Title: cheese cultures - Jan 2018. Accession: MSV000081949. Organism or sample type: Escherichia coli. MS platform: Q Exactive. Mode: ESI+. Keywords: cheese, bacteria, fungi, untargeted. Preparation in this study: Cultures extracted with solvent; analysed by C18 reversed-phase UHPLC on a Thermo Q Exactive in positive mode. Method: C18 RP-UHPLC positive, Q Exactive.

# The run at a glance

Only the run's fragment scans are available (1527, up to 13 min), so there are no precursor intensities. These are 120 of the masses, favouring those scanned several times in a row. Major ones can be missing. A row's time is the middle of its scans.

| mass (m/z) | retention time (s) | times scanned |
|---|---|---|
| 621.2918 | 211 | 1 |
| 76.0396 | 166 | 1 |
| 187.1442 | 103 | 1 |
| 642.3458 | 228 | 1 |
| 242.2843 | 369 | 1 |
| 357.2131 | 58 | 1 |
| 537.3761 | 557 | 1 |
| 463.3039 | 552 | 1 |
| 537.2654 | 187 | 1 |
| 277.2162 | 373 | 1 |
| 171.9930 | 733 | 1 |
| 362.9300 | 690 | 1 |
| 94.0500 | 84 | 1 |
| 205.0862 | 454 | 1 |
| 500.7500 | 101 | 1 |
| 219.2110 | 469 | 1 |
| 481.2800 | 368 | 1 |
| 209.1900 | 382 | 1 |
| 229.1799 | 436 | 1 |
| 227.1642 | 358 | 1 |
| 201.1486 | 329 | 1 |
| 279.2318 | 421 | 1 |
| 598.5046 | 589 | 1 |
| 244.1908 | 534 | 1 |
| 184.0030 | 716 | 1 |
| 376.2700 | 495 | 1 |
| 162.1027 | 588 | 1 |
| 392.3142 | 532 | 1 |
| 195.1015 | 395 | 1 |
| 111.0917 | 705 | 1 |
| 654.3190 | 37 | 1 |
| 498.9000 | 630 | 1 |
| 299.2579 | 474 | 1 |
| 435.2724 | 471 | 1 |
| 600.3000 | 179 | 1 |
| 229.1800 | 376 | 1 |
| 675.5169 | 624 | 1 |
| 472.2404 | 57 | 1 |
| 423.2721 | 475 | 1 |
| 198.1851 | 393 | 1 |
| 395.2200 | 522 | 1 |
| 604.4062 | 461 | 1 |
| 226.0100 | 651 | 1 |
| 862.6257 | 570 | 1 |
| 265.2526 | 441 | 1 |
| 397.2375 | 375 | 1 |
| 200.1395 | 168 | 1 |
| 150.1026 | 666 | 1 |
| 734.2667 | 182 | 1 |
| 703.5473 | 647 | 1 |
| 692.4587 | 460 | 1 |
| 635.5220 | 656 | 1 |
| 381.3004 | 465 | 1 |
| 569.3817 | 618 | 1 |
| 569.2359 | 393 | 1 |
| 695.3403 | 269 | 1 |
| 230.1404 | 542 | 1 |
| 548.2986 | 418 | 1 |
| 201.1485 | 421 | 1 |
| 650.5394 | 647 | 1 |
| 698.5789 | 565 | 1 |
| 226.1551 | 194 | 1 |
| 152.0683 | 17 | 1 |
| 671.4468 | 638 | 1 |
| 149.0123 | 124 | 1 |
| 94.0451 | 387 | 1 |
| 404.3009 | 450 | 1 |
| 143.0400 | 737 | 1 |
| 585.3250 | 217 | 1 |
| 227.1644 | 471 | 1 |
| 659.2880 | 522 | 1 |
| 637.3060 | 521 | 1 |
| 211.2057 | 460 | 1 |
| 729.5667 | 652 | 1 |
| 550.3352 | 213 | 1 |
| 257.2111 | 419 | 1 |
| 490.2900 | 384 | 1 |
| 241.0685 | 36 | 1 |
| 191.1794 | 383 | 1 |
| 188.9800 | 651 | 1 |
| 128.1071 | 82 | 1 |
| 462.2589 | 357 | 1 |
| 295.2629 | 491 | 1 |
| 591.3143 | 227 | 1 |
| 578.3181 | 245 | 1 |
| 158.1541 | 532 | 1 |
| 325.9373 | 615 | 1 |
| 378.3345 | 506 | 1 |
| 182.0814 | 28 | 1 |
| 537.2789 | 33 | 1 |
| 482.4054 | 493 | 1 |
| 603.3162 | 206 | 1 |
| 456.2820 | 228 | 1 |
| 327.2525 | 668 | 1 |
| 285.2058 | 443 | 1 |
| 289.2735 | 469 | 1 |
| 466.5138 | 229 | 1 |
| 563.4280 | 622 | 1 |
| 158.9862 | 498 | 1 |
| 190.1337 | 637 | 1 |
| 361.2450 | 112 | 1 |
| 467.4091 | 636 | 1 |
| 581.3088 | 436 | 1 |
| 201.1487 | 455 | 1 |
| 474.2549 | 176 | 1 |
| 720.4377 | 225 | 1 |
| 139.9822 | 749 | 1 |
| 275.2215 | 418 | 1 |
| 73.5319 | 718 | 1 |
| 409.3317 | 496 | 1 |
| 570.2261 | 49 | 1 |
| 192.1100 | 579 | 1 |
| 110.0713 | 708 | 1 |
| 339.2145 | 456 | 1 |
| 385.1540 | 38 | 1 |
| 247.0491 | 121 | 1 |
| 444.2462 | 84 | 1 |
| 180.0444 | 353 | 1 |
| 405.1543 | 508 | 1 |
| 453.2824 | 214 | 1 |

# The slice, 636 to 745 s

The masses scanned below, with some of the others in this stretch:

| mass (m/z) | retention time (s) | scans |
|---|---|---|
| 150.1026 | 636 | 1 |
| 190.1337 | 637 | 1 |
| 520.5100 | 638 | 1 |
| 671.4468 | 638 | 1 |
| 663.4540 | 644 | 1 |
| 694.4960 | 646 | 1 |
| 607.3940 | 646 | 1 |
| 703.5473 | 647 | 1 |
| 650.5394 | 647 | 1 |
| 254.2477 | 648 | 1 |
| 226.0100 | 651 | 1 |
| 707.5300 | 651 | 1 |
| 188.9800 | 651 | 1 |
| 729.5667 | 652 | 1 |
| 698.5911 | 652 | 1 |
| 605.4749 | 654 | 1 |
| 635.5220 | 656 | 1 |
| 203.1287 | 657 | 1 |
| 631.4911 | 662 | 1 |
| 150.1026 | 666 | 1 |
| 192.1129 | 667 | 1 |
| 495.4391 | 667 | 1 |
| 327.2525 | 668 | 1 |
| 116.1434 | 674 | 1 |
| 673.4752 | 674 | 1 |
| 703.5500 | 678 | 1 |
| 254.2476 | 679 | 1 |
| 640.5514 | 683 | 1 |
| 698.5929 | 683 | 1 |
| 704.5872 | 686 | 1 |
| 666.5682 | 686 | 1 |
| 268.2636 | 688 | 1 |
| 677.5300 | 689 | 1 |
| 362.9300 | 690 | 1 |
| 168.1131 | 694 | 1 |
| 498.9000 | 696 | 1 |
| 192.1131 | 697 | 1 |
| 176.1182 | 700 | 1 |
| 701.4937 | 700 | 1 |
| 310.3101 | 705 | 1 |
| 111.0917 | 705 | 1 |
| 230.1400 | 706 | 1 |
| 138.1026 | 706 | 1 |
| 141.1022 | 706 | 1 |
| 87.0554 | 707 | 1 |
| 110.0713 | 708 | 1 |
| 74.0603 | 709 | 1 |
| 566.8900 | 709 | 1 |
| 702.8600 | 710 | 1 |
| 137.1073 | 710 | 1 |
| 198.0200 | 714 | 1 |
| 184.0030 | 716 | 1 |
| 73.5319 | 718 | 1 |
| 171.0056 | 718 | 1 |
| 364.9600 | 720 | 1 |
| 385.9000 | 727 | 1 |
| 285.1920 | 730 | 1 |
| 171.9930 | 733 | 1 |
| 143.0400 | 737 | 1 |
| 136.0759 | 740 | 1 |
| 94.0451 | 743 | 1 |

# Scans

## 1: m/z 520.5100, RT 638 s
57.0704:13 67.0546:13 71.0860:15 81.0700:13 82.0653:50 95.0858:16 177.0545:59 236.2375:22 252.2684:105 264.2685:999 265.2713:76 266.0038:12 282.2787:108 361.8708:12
The fragments point to ceramide: Cer 18:1;O2/16:0, C34H67NO3, [M+H-H2O]+.
Assigned peaks: 282.2787 C18H36NO+ | 264.2685 C18H34N+ | 252.2684 C17H34N+ | 82.0653 C5H8N+

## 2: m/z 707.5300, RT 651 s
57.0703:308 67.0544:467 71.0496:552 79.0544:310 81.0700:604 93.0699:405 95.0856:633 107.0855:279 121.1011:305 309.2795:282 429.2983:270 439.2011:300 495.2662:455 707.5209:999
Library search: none. Formula: undetermined. Low-mass fragments fit 121.1011 C9H13+, 107.0855 C8H11+, 95.0856 C7H11+, 93.0699 C7H9+, 81.0700 C6H9+, 79.0544 C6H7+, 71.0496 C4H7O+, 67.0544 C5H7+, 57.0703 C4H9+.

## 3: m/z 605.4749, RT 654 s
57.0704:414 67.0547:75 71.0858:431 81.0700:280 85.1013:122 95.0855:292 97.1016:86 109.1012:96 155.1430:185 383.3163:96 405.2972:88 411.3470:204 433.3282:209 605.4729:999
Tentative composition C35H66NaO6+.
Assigned peaks: 605.4729 precursor | 433.3282 C25H46NaO4+ | 411.3470 C25H47O4+ | 405.2972 C23H42NaO4+ | 383.3163 C23H43O4+ | 155.1430 C10H19O+ | 109.1012 C8H13+ | 97.1016 C7H13+ | 95.0855 C7H11+ | 85.1013 C6H13+ | 81.0700 C6H9+ | 71.0858 C5H11+ | 67.0547 C5H7+ | 57.0704 C4H9+

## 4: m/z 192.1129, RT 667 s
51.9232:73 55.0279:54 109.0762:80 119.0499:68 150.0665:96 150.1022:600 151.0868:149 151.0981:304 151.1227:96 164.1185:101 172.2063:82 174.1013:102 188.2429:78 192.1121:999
Composition C10H14N3O+; not identified further. Confidence 0.98.
Assigned peaks: 192.1121 precursor | 164.1185 C9H14N3+ loss of CO | 151.0868 C8H11N2O+ loss of C2H3N | 150.1022 C8H12N3+ loss of C2H2O | 150.0665 C7H8N3O+ loss of C3H6 | 119.0499 C8H7O+ loss of C2H7N3 | 109.0762 C6H9N2+ loss of C4H5NO

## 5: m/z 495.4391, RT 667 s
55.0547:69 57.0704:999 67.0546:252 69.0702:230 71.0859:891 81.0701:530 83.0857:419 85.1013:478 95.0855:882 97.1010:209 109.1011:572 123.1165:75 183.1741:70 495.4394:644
C31H59O4+; most likely C31H60O5 as [M+H-H2O]+. No structure assigned. Confidence 1.00. Class: Glycerolipids.
Assigned peaks: 495.4394 precursor | 183.1741 C12H23O+ | 123.1165 C9H15+ | 109.1011 C8H13+ | 97.1010 C7H13+ | 95.0855 C7H11+ | 85.1013 C6H13+ | 83.0857 C6H11+ | 81.0701 C6H9+ | 71.0859 C5H11+ | 69.0702 C5H9+ | 67.0546 C5H7+ | 57.0704 C4H9+ | 55.0547 C4H7+

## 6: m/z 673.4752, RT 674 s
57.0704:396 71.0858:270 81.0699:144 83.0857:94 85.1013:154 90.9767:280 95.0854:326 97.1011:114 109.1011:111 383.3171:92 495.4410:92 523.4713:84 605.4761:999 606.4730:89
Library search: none. Ranked ion formulas (unconfirmed): C34H65N4O9+, score 0.16. Low-mass fragments fit 109.1011 C8H13+, 97.1011 C7H13+, 95.0854 C7H11+, 85.1013 C6H13+, 83.0857 C6H11+, 81.0699 C6H9+, 71.0858 C5H11+, 57.0704 C4H9+.

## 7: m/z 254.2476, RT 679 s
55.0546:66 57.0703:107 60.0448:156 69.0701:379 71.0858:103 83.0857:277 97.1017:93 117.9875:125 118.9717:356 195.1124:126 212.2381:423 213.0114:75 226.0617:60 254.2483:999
Composition C16H32NO+; not identified further. Confidence 0.98.
Possible structures (probability): N-(3-hydroxytetradecan-2-yl)acetamide, CCCCCCCCCCCC(O)C(C)NC(C)=O as [M+H-H2O]+ (0.24) | N-[(Z)-tetradec-9-enyl]acetamide, CCCCC=CCCCCCCCCNC(C)=O as [M+H]+ (0.15) | other (0.61)
Assigned peaks: 254.2483 precursor | 212.2381 C14H30N+ loss of C2H2O | 97.1017 C7H13+ | 83.0857 C6H11+ | 71.0858 C5H11+ | 69.0701 C5H9+ | 60.0448 C2H6NO+ | 57.0703 C4H9+ | 55.0546 C4H7+

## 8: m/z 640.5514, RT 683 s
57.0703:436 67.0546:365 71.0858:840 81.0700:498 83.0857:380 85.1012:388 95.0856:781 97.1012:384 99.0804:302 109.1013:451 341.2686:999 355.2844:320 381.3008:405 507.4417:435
Lipid: TG 35:1 (C38H70O6, [M+NH4]+).
Assigned peaks: 507.4417 C32H59O4+ | 381.3008 C23H41O4+ | 355.2844 C21H39O4+ | 341.2686 C20H37O4+ | 109.1013 C8H13+ | 99.0804 C6H11O+ | 97.1012 C7H13+ | 95.0856 C7H11+ | 85.1012 C6H13+ | 83.0857 C6H11+ | 81.0700 C6H9+ | 71.0858 C5H11+ | 67.0546 C5H7+ | 57.0703 C4H9+

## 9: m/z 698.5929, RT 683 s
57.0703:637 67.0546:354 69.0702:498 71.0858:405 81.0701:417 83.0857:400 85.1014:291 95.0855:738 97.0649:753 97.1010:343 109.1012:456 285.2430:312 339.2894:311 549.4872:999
Ion C41H80NO7+; neutral C41H79NO7, RDBE 3; structure open.
Assigned peaks: 549.4872 C35H65O4+ | 339.2894 C21H39O3+ | 285.2430 C17H33O3+ | 109.1012 C8H13+ | 97.1010 C7H13+ | 97.0649 C6H9O+ | 95.0855 C7H11+ | 85.1014 C6H13+ | 83.0857 C6H11+ | 81.0701 C6H9+ | 71.0858 C5H11+ | 69.0702 C5H9+ | 67.0546 C5H7+ | 57.0703 C4H9+

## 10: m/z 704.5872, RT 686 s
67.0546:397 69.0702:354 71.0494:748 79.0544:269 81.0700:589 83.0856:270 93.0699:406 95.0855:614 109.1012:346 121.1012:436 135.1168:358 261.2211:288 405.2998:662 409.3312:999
C43H78NO6+; most likely C43H74O6 as [M+NH4]+. No structure assigned. Confidence 0.98. Class: Glycerolipids.
Assigned peaks: 409.3312 C25H45O4+ | 405.2998 C25H41O4+ | 261.2211 C18H29O+ | 135.1168 C10H15+ | 121.1012 C9H13+ | 109.1012 C8H13+ | 95.0855 C7H11+ | 93.0699 C7H9+ | 83.0856 C6H11+ | 81.0700 C6H9+ | 79.0544 C6H7+ | 71.0494 C4H7O+ | 69.0702 C5H9+ | 67.0546 C5H7+

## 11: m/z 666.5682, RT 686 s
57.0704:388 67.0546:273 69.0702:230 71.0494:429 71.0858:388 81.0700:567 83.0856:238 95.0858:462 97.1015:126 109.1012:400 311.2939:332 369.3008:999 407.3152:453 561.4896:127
[M+NH4]+ of TG 37:2, C40H72O6 (rule-based lipid annotation).
Assigned peaks: 561.4896 C36H65O4+ | 407.3152 C25H43O4+ | 369.3008 C22H41O4+ | 311.2939 C20H39O2+ | 109.1012 C8H13+ | 97.1015 C7H13+ | 95.0858 C7H11+ | 83.0856 C6H11+ | 81.0700 C6H9+ | 71.0858 C5H11+ | 71.0494 C4H7O+ | 69.0702 C5H9+ | 67.0546 C5H7+ | 57.0704 C4H9+

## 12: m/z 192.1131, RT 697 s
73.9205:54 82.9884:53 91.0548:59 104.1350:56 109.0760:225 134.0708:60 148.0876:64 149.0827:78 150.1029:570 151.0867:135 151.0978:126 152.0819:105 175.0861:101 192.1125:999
Composition C10H14N3O+; not identified further. Confidence 0.98.
Assigned peaks: 192.1125 precursor | 175.0861 C10H11N2O+ loss of NH3 | 152.0819 C7H10N3O+ loss of C3H4 | 151.0867 C8H11N2O+ loss of C2H3N | 150.1029 C8H12N3+ loss of C2H2O | 149.0827 C9H11NO+• | 148.0876 C8H10N3+ loss of C2H4O | 134.0708 C7H8N3+ loss of C3H6O | 109.0760 C6H9N2+ loss of C4H5NO | 91.0548 C7H7+

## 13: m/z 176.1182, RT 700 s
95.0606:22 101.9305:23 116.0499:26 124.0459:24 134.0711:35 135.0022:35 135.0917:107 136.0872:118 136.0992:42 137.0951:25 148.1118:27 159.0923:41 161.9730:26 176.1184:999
Composition C10H14N3+; not identified further. Confidence 0.99.
Assigned peaks: 176.1184 precursor | 159.0923 C10H11N2+ loss of NH3 | 136.0992 C8H12N2+• | 136.0872 C7H10N3+ loss of C3H4 | 135.0917 C8H11N2+ loss of C2H3N | 134.0711 C7H8N3+ loss of C3H6 | 116.0499 C8H6N+ loss of C2H8N2 | 95.0606 C5H7N2+ loss of C5H7N

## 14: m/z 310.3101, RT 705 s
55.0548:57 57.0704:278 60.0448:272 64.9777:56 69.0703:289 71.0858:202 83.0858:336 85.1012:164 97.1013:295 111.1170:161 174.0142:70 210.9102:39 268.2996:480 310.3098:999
Composition C20H40NO+; not identified further. Confidence 1.00.
Assigned peaks: 310.3098 precursor | 268.2996 C18H38N+ loss of C2H2O | 111.1170 C8H15+ | 97.1013 C7H13+ | 85.1012 C6H13+ | 83.0858 C6H11+ | 71.0858 C5H11+ | 69.0703 C5H9+ | 60.0448 C2H6NO+ | 57.0704 C4H9+ | 55.0548 C4H7+

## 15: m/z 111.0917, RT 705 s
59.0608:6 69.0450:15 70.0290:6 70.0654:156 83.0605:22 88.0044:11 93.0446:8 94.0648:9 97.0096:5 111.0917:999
Composition C6H11N2+; not identified further. Confidence 1.00.
Assigned peaks: 111.0917 precursor | 94.0648 C6H8N+ loss of NH3 | 83.0605 C4H7N2+ loss of C2H4 | 70.0654 C4H8N+ loss of C2H3N | 69.0450 C3H5N2+ loss of C3H6

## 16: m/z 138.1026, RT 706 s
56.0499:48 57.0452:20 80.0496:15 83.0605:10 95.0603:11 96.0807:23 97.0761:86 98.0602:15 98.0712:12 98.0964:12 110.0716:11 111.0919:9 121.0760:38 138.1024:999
Composition C7H12N3+; not identified further. Confidence 1.00.
Assigned peaks: 138.1024 precursor | 121.0760 C7H9N2+ loss of NH3 | 111.0919 C6H11N2+ loss of HCN | 110.0716 C5H8N3+ loss of C2H4 | 98.0964 C6H12N+ loss of CN2 | 98.0712 C4H8N3+ loss of C3H4 | 97.0761 C5H9N2+ loss of C2H3N | 96.0807 C6H10N+ loss of CH2N2 | 95.0603 C5H7N2+ loss of C2H5N | 83.0605 C4H7N2+ loss of C3H5N | 80.0496 C5H6N+ loss of C2H6N2 | 57.0452 C2H5N2+ loss of C5H7N | 56.0499 C3H6N+ loss of C4H6N2

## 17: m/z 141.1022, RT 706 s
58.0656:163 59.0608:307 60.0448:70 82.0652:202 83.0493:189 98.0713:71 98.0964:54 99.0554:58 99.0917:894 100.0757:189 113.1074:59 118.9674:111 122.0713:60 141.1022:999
Composition C7H13N2O+; not identified further. Confidence 1.00.
Assigned peaks: 141.1022 precursor | 113.1074 C6H13N2+ loss of CO | 100.0757 C5H10NO+ loss of C2H3N | 99.0917 C5H11N2+ loss of C2H2O | 99.0554 C4H7N2O+ loss of C3H6 | 98.0964 C6H12N+ loss of HNCO | 83.0493 C5H7O+ loss of C2H6N2 | 82.0652 C5H8N+ loss of C2H5NO | 60.0448 C2H6NO+ loss of C5H7N | 59.0608 C2H7N2+ loss of C5H6O | 58.0656 C3H8N+ loss of C4H5NO

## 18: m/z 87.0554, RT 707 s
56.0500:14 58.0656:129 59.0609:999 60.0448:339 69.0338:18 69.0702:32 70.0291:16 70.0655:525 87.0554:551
C3H7N2O+; most likely C3H6N2O as [M+H]+. No structure assigned. Confidence 0.95. Class: Carboxylic acids and derivatives.
Possible structures for C3H6N2O [M+H]+ (probability): N-methanimidoyl-N-methylformamide, CN(C=N)C=O (0.20) | 3-aminoazetidin-2-one, NC1CNC1=O (0.07) | N-(methyliminomethyl)formamide, CN=CNC=O (0.05) | other (0.68)
Assigned peaks: 87.0554 precursor | 60.0448 C2H6NO+ loss of HCN | 59.0609 C2H7N2+ loss of CO

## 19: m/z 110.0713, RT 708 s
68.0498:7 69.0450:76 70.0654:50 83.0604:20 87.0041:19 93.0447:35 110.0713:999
Composition C5H8N3+; not identified further. Confidence 1.00.
Assigned peaks: 110.0713 precursor | 93.0447 C5H5N2+ loss of NH3 | 83.0604 C4H7N2+ loss of HCN | 70.0654 C4H8N+ loss of CN2 | 69.0450 C3H5N2+ loss of C2H3N | 68.0498 C4H6N+ loss of CH2N2

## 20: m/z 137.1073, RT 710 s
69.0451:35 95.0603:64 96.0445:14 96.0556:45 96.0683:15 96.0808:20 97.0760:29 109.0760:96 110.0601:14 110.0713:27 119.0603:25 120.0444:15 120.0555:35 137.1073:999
Composition C8H13N2+; not identified further. Confidence 0.98.
Possible structures for C8H12N2 [M+H]+ (probability): 2-ethyl-3,5-dimethylpyrazine, CCc1ncc(C)nc1C (0.14) | 2,3,5,6-Tetramethylpyrazine, Cc1nc(C)c(C)nc1C (0.06) | 3-Ethyl-2,5-dimethylpyrazine, CCc1nc(C)cnc1C (0.06) | 2-Isopropyl-5-methylpyrazine, Cc1cnc(C(C)C)cn1 (0.04) | 5-Ethyl-2,3-dimethylpyrazine, CCc1cnc(C)c(C)n1 (0.03) | other (0.67)
Assigned peaks: 137.1073 precursor | 109.0760 C6H9N2+ loss of C2H4 | 97.0760 C5H9N2+ loss of C3H4 | 96.0808 C6H10N+ loss of C2H3N | 95.0603 C5H7N2+ loss of C3H6 | 69.0451 C3H5N2+ loss of C5H8

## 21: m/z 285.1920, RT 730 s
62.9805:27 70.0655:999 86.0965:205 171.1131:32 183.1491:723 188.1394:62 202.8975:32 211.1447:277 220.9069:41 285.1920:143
C13H24N4O3, seen as [M+H]+. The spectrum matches Melanostatin, CC(C)CC(NC(=O)C1CCCN1)C(=O)NCC(N)=O (MSI level 2). A positional isomer or stereoisomer could give the same spectrum. Belongs to Organic acids and derivatives > Carboxylic acids and derivatives.
Assigned peaks: 285.1920 precursor | 211.1447 C11H19N2O2+ loss of C2H6N2O | 188.1394 C8H18N3O2+ loss of C5H7NO | 183.1491 C10H19N2O+ | 171.1131 C8H15N2O2+ | 86.0965 C5H12N+ | 70.0655 C4H8N+

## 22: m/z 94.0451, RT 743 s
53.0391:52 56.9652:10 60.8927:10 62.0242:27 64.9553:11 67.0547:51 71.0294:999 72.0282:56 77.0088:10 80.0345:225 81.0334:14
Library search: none. Formula: undetermined.

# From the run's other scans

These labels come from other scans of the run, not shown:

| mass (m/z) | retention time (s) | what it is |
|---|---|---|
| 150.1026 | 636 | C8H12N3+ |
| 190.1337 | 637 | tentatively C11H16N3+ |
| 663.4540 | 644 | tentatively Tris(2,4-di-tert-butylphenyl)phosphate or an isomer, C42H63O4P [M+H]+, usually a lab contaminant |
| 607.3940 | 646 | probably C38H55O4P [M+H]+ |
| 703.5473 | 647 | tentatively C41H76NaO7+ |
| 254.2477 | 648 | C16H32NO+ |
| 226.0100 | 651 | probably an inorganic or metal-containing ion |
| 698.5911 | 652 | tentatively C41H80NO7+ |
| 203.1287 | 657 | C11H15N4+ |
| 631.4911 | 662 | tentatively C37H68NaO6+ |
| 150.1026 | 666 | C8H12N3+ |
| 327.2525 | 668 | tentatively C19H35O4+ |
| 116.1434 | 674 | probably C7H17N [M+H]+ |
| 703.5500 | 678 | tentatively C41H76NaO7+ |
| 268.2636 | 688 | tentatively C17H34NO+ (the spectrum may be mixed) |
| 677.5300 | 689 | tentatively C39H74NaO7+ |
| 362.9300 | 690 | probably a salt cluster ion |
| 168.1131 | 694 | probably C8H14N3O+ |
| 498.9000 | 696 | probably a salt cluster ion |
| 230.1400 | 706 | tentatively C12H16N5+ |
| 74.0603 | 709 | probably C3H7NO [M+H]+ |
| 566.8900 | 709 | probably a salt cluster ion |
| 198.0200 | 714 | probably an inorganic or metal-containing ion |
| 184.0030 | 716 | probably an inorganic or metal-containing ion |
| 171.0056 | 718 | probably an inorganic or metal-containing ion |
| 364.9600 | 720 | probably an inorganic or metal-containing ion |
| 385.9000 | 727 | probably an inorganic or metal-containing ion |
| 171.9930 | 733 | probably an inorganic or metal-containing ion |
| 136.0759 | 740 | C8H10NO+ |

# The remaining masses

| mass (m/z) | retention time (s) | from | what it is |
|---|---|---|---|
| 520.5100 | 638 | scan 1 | Cer 18:1;O2/16:0, C34H67NO3 [M+H-H2O]+ |
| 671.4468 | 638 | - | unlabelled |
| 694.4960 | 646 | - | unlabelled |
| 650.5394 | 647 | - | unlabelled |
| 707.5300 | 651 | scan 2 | unlabelled |
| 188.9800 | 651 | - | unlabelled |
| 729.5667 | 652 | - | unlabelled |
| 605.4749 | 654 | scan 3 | tentatively C35H66NaO6+ |
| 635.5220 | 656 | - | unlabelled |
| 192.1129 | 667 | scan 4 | C10H14N3O+ |
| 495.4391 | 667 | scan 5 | probably C31H60O5 [M+H-H2O]+ |
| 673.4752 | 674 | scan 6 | unlabelled |
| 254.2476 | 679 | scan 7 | C16H32NO+ |
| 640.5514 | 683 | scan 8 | TG 35:1, C38H70O6 [M+NH4]+ |
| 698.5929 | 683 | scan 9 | C41H80NO7+ |
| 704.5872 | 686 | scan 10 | probably C43H74O6 [M+NH4]+ |
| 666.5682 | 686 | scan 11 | TG 37:2, C40H72O6 [M+NH4]+ |
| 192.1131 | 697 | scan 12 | C10H14N3O+ |
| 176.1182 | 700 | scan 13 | C10H14N3+ |
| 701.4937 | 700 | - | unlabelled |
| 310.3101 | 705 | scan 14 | C20H40NO+ |
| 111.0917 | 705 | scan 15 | C6H11N2+ |
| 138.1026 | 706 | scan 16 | C7H12N3+ |
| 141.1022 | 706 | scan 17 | C7H13N2O+ |
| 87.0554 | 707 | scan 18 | probably C3H6N2O [M+H]+ |
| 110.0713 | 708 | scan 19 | C5H8N3+ |
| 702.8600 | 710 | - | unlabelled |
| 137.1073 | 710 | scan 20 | C8H13N2+ |
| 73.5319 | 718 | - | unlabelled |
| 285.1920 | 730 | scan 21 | putatively Melanostatin or an isomer, C13H24N4O3 [M+H]+ |
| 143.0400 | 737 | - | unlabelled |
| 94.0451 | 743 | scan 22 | unlabelled |